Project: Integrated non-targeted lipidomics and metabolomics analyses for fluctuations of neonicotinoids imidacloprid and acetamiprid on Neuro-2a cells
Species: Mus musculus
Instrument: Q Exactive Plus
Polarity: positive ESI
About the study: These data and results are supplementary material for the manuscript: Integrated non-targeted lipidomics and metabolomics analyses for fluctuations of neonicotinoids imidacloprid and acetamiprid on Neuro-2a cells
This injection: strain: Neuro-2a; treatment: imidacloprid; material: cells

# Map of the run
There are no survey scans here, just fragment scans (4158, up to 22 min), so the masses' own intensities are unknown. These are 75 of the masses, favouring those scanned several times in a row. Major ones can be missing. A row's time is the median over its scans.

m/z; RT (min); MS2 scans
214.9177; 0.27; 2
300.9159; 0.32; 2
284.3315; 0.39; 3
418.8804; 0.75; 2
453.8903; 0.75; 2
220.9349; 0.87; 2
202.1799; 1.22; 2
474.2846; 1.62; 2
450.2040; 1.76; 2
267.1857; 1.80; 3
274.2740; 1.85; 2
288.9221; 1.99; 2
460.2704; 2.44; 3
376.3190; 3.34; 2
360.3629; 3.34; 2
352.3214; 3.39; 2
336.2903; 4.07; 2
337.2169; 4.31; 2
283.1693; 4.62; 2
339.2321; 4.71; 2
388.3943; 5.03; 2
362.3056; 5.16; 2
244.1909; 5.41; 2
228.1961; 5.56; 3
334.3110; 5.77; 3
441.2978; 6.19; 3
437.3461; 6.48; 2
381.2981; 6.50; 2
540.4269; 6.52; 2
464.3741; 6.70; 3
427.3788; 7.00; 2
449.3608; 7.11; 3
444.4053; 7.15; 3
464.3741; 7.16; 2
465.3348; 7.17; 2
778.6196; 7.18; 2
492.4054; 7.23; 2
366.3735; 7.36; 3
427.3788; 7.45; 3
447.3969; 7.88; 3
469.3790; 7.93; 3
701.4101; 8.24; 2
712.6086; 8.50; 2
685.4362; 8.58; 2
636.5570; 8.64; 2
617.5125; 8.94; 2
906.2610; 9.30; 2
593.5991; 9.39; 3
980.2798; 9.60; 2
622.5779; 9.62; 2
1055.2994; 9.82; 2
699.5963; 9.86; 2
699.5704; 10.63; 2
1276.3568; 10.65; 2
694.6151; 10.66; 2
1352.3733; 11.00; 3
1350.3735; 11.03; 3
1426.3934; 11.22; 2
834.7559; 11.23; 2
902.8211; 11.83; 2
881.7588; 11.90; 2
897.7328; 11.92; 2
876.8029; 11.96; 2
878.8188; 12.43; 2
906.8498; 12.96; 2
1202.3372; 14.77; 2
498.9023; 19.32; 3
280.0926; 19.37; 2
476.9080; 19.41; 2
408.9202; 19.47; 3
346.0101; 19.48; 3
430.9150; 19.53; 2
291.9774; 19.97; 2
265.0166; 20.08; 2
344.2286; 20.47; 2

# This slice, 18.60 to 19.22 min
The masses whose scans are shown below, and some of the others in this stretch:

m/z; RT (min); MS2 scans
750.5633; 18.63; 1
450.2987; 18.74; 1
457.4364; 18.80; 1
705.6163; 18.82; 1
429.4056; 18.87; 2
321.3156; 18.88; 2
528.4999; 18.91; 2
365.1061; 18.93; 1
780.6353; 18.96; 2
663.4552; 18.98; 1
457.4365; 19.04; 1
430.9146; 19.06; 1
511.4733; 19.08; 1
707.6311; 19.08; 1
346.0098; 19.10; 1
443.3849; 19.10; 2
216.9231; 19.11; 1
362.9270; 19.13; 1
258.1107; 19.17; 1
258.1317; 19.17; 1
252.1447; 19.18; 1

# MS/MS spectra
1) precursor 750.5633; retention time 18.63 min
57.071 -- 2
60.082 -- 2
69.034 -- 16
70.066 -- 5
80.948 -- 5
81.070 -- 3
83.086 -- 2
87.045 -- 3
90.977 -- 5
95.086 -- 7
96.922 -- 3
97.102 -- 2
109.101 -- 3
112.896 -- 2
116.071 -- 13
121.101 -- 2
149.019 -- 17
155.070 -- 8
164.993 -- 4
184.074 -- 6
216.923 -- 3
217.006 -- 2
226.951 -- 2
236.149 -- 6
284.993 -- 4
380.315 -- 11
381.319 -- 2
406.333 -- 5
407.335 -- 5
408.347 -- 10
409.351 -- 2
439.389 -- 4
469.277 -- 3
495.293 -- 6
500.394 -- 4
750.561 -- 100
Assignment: By mass alone: 116.071 C5H10NO2+, 109.101 C8H13+, 95.086 C7H11+, 70.066 C4H8N+, 69.034 C4H5O+. Possible markers: 70.066 (proline immonium). No formula scored well. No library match.

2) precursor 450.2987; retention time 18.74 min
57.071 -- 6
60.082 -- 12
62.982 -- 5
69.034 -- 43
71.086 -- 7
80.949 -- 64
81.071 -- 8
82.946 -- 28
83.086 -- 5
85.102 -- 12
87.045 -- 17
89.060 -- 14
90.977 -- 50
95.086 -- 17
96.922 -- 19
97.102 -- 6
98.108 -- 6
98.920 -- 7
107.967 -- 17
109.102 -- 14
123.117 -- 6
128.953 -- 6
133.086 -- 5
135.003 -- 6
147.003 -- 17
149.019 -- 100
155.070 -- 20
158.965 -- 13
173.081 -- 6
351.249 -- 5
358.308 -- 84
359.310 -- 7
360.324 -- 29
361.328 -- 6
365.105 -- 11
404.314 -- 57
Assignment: By mass alone: 109.102 C8H13+, 95.086 C7H11+, 89.060 C4H9O2+, 87.045 C4H7O2+, 69.034 C4H5O+. No formula scored well. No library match.

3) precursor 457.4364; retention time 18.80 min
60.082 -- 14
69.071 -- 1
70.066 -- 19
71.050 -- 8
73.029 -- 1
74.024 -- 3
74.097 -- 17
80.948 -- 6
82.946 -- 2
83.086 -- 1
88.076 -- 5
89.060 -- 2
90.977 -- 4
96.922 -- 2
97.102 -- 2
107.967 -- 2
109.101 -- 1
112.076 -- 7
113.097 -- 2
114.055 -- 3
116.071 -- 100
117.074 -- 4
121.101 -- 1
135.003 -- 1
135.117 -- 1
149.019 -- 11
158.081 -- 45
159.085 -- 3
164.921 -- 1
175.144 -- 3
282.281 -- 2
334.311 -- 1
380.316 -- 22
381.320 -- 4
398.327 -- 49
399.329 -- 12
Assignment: By mass alone: 116.071 C5H10NO2+, 74.097 C4H12N+, 71.050 C4H7O+, 70.066 C4H8N+, 60.082 C3H10N+. Possible markers: 70.066 (proline immonium). No formula scored well. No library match.

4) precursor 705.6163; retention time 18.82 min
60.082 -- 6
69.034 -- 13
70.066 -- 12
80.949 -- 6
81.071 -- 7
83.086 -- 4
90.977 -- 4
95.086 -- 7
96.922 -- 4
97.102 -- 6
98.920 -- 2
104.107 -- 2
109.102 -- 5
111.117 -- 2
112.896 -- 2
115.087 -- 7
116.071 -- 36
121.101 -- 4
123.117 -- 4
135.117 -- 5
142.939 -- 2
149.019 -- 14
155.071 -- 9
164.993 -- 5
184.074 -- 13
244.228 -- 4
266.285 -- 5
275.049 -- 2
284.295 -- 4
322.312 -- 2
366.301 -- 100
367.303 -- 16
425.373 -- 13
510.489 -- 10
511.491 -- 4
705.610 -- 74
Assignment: By mass alone: 116.071 C5H10NO2+, 95.086 C7H11+, 81.071 C6H9+, 70.066 C4H8N+, 69.034 C4H5O+. Candidate ion formulas, none certain: C43H81N2O5+, score 0.11. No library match.

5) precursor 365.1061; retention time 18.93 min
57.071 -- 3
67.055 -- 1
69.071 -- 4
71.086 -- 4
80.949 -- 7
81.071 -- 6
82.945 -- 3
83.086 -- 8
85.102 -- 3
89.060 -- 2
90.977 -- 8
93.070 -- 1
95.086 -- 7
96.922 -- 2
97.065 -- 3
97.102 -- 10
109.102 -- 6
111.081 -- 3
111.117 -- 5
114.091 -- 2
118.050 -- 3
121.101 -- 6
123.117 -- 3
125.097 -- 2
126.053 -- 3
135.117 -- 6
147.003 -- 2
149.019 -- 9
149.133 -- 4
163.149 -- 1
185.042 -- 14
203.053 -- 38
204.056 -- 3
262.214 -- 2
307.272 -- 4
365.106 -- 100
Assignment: Neutral losses: C6H10O5 to 203.053, C6H12O6 to 185.042. Ion formula probably C12H22NaO11+. Class: Organooxygen compounds.

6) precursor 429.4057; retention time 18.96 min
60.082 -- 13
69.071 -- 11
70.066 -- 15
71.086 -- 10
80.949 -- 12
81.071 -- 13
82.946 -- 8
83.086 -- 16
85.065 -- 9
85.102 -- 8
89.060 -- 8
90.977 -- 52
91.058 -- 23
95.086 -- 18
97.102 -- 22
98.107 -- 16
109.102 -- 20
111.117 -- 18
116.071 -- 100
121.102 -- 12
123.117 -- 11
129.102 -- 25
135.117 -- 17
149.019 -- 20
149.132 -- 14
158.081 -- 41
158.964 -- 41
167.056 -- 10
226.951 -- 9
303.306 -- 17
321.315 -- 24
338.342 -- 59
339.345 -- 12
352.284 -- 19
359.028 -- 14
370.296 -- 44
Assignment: By mass alone: 116.071 C5H10NO2+, 111.117 C8H15+, 109.102 C8H13+, 97.102 C7H13+, 95.086 C7H11+. No formula scored well. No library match.

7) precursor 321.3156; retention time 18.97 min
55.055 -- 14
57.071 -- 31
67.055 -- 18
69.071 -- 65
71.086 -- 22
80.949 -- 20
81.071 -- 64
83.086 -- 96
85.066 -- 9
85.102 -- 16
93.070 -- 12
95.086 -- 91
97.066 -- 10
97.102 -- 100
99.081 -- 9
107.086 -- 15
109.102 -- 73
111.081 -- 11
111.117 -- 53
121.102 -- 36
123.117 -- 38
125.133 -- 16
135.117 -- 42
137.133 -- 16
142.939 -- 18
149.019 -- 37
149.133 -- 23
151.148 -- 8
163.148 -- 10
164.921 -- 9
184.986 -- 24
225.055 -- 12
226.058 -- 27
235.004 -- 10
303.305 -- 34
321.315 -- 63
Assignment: The ion is C22H41O+. A better scan would help confirm this.

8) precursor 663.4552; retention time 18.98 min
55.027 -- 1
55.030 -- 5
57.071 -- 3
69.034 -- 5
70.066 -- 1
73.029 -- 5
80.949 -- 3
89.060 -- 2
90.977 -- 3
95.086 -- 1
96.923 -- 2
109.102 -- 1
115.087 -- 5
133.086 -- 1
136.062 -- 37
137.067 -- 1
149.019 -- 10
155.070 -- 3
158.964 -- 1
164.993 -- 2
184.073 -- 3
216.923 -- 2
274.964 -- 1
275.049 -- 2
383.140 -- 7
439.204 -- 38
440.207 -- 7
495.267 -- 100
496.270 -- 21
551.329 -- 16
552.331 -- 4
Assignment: Tentatively Tris(2,4-di-tert-butylphenyl)phosphate, CC(C)(C)c1ccc(OP(=O)(Oc2ccc(C(C)(C)C)cc2C(C)(C)C)Oc2ccc(C(C)(C)C)cc2C(C)(C)C)c(C(C)(C)C)c1 or a related isomer (C42H63O4P, [M+H]+). Class: Organic phosphoric acids and derivatives.
Ranked candidates for C42H63O4P [M+H]+: Tris(2,4-di-tert-butylphenyl)phosphate, CC(C)(C)c1ccc(OP(=O)(Oc2ccc(C(C)(C)C)cc2C(C)(C)C)Oc2ccc(C(C)(C)C)cc2C(C)(C)C)c(C(C)(C)C)c1: 0.21 | tris(2,6-ditert-butylphenyl) phosphate, CC(C)(C)c1cccc(C(C)(C)C)c1OP(=O)(Oc1c(C(C)(C)C)cccc1C(C)(C)C)Oc1c(C(C)(C)C)cccc1C(C)(C)C: 0.09 | tris(2,3-ditert-butylphenyl) phosphate, CC(C)(C)c1cccc(OP(=O)(Oc2cccc(C(C)(C)C)c2C(C)(C)C)Oc2cccc(C(C)(C)C)c2C(C)(C)C)c1C(C)(C)C: 0.09 | tris(2,5-ditert-butylphenyl) phosphate, CC(C)(C)c1ccc(C(C)(C)C)c(OP(=O)(Oc2cc(C(C)(C)C)ccc2C(C)(C)C)Oc2cc(C(C)(C)C)ccc2C(C)(C)C)c1: 0.04 | none of these: 0.57

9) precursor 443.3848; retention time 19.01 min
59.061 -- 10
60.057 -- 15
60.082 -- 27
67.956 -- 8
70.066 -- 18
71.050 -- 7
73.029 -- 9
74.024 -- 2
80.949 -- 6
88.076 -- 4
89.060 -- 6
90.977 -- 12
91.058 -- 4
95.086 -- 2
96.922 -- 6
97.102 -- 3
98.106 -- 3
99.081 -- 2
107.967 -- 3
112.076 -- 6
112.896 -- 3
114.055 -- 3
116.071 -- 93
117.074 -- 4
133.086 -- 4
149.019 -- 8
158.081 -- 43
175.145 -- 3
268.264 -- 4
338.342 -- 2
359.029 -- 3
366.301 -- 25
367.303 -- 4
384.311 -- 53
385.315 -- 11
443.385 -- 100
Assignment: By mass alone: 116.071 C5H10NO2+, 73.029 C3H5O2+, 70.066 C4H8N+, 60.082 C3H10N+, 59.061 C2H7N2+. Possible markers: 70.066 (proline immonium). Candidate ion formulas, none certain: C25H51N2O4+, score 0.69. Top candidate: [M+H]+ of C25H50N2O4. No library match.

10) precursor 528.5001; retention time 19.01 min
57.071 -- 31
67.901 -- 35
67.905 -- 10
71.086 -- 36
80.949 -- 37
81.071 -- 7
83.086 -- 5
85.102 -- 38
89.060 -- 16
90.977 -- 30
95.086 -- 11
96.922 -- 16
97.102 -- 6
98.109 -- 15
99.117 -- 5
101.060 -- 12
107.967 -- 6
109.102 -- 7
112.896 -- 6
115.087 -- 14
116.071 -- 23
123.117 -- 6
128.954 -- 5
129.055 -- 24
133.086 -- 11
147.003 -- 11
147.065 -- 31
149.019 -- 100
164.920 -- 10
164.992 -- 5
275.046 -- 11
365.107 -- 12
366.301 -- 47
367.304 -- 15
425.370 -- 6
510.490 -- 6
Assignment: Ion formula probably C32H66NO4+. This ion alone may not settle the call. Some main peaks are unassigned, so the spectrum may be mixed.

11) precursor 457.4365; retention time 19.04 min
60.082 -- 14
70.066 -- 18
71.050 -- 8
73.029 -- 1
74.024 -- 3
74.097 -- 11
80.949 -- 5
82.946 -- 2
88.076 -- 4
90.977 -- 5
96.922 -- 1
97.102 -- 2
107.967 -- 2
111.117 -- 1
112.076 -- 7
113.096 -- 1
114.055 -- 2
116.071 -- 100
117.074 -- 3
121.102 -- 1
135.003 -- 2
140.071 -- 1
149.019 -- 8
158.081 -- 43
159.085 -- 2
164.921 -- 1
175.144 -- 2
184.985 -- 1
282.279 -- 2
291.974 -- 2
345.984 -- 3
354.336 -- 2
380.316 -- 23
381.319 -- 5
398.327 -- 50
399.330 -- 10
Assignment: By mass alone: 116.071 C5H10NO2+, 74.097 C4H12N+, 71.050 C4H7O+, 70.066 C4H8N+, 60.082 C3H10N+. Possible markers: 70.066 (proline immonium). No formula scored well. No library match.

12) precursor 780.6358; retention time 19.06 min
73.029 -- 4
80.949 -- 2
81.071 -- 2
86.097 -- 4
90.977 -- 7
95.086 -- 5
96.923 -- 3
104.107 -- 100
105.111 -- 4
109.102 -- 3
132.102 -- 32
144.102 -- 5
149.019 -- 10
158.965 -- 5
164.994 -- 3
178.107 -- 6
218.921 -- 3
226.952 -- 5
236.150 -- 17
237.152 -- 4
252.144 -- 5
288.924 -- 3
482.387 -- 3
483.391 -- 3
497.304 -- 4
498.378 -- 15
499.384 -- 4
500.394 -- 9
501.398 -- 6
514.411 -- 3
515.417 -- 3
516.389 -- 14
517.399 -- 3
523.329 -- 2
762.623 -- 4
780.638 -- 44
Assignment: Ion C46H86NO8+, likely [M+H]+ of C46H85NO8; structure open.

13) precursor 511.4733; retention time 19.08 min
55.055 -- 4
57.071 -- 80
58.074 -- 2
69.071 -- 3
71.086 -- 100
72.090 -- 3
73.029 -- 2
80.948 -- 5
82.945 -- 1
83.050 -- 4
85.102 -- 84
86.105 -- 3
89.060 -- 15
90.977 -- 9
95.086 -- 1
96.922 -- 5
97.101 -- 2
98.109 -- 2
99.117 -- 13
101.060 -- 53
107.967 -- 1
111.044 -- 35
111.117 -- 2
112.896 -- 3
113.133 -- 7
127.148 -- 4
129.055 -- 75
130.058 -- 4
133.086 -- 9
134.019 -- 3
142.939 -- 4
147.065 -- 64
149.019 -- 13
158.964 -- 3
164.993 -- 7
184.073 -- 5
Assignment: The ion is C32H63O4+. Class: Fatty Acyls. A better scan would help confirm this.

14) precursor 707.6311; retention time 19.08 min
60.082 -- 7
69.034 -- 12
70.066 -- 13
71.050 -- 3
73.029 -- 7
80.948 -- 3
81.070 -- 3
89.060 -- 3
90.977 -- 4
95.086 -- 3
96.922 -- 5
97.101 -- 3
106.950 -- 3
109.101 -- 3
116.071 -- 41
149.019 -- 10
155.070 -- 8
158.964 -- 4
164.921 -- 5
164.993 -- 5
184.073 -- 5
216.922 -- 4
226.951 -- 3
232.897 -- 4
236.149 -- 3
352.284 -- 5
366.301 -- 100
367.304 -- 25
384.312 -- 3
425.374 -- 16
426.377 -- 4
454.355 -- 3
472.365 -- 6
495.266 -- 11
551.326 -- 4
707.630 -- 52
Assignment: By mass alone: 116.071 C5H10NO2+, 73.029 C3H5O2+, 70.066 C4H8N+, 69.034 C4H5O+, 60.082 C3H10N+. Candidate ion formulas, none certain: C43H83N2O5+, score 0.24. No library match.

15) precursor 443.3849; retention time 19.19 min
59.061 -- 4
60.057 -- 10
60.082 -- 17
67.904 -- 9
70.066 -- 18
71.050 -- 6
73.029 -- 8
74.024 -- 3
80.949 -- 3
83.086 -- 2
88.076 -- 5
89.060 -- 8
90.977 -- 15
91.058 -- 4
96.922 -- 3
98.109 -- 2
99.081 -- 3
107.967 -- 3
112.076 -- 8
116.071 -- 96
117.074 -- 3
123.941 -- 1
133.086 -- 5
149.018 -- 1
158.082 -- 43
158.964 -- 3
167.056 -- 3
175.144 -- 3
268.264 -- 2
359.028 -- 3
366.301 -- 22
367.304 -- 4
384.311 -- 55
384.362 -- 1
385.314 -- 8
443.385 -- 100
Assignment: By mass alone: 116.071 C5H10NO2+, 89.060 C4H9O2+, 73.029 C3H5O2+, 70.066 C4H8N+, 60.082 C3H10N+. Possible markers: 70.066 (proline immonium). Candidate ion formulas, none certain: C25H51N2O4+, score 0.70. Top candidate: [M+H]+ of C25H50N2O4. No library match.

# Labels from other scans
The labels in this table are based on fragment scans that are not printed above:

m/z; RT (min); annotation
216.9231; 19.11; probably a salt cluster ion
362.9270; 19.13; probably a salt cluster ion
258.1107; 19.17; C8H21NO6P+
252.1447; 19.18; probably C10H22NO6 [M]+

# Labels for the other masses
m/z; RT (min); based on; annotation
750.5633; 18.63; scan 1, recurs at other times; no label (perhaps background, or a peak's tail)
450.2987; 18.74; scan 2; no label
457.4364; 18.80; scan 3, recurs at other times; no label (perhaps background, or a peak's tail)
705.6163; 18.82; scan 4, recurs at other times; no label (perhaps background, or a peak's tail)
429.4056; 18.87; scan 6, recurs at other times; no label (perhaps background, or a peak's tail)
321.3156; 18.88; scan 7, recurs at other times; probably C22H41O+ (perhaps background, or a peak's tail)
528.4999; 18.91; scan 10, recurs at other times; tentatively C32H66NO4+ (the spectrum may be mixed) (perhaps background, or a peak's tail)
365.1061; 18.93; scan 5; tentatively C12H22NaO11+
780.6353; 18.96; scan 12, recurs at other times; probably C46H85NO8 [M+H]+ (perhaps background, or a peak's tail)
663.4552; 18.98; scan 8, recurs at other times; tentatively Tris(2,4-di-tert-butylphenyl)phosphate or an isomer, C42H63O4P [M+H]+, usually a lab contaminant (perhaps background, or a peak's tail)
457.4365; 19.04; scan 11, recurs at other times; no label (perhaps background, or a peak's tail)
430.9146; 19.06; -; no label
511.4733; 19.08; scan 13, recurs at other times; probably C32H63O4+ (perhaps background, or a peak's tail)
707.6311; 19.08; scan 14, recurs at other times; no label (perhaps background, or a peak's tail)
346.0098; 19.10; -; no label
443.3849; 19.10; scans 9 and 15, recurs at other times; no label (perhaps background, or a peak's tail)
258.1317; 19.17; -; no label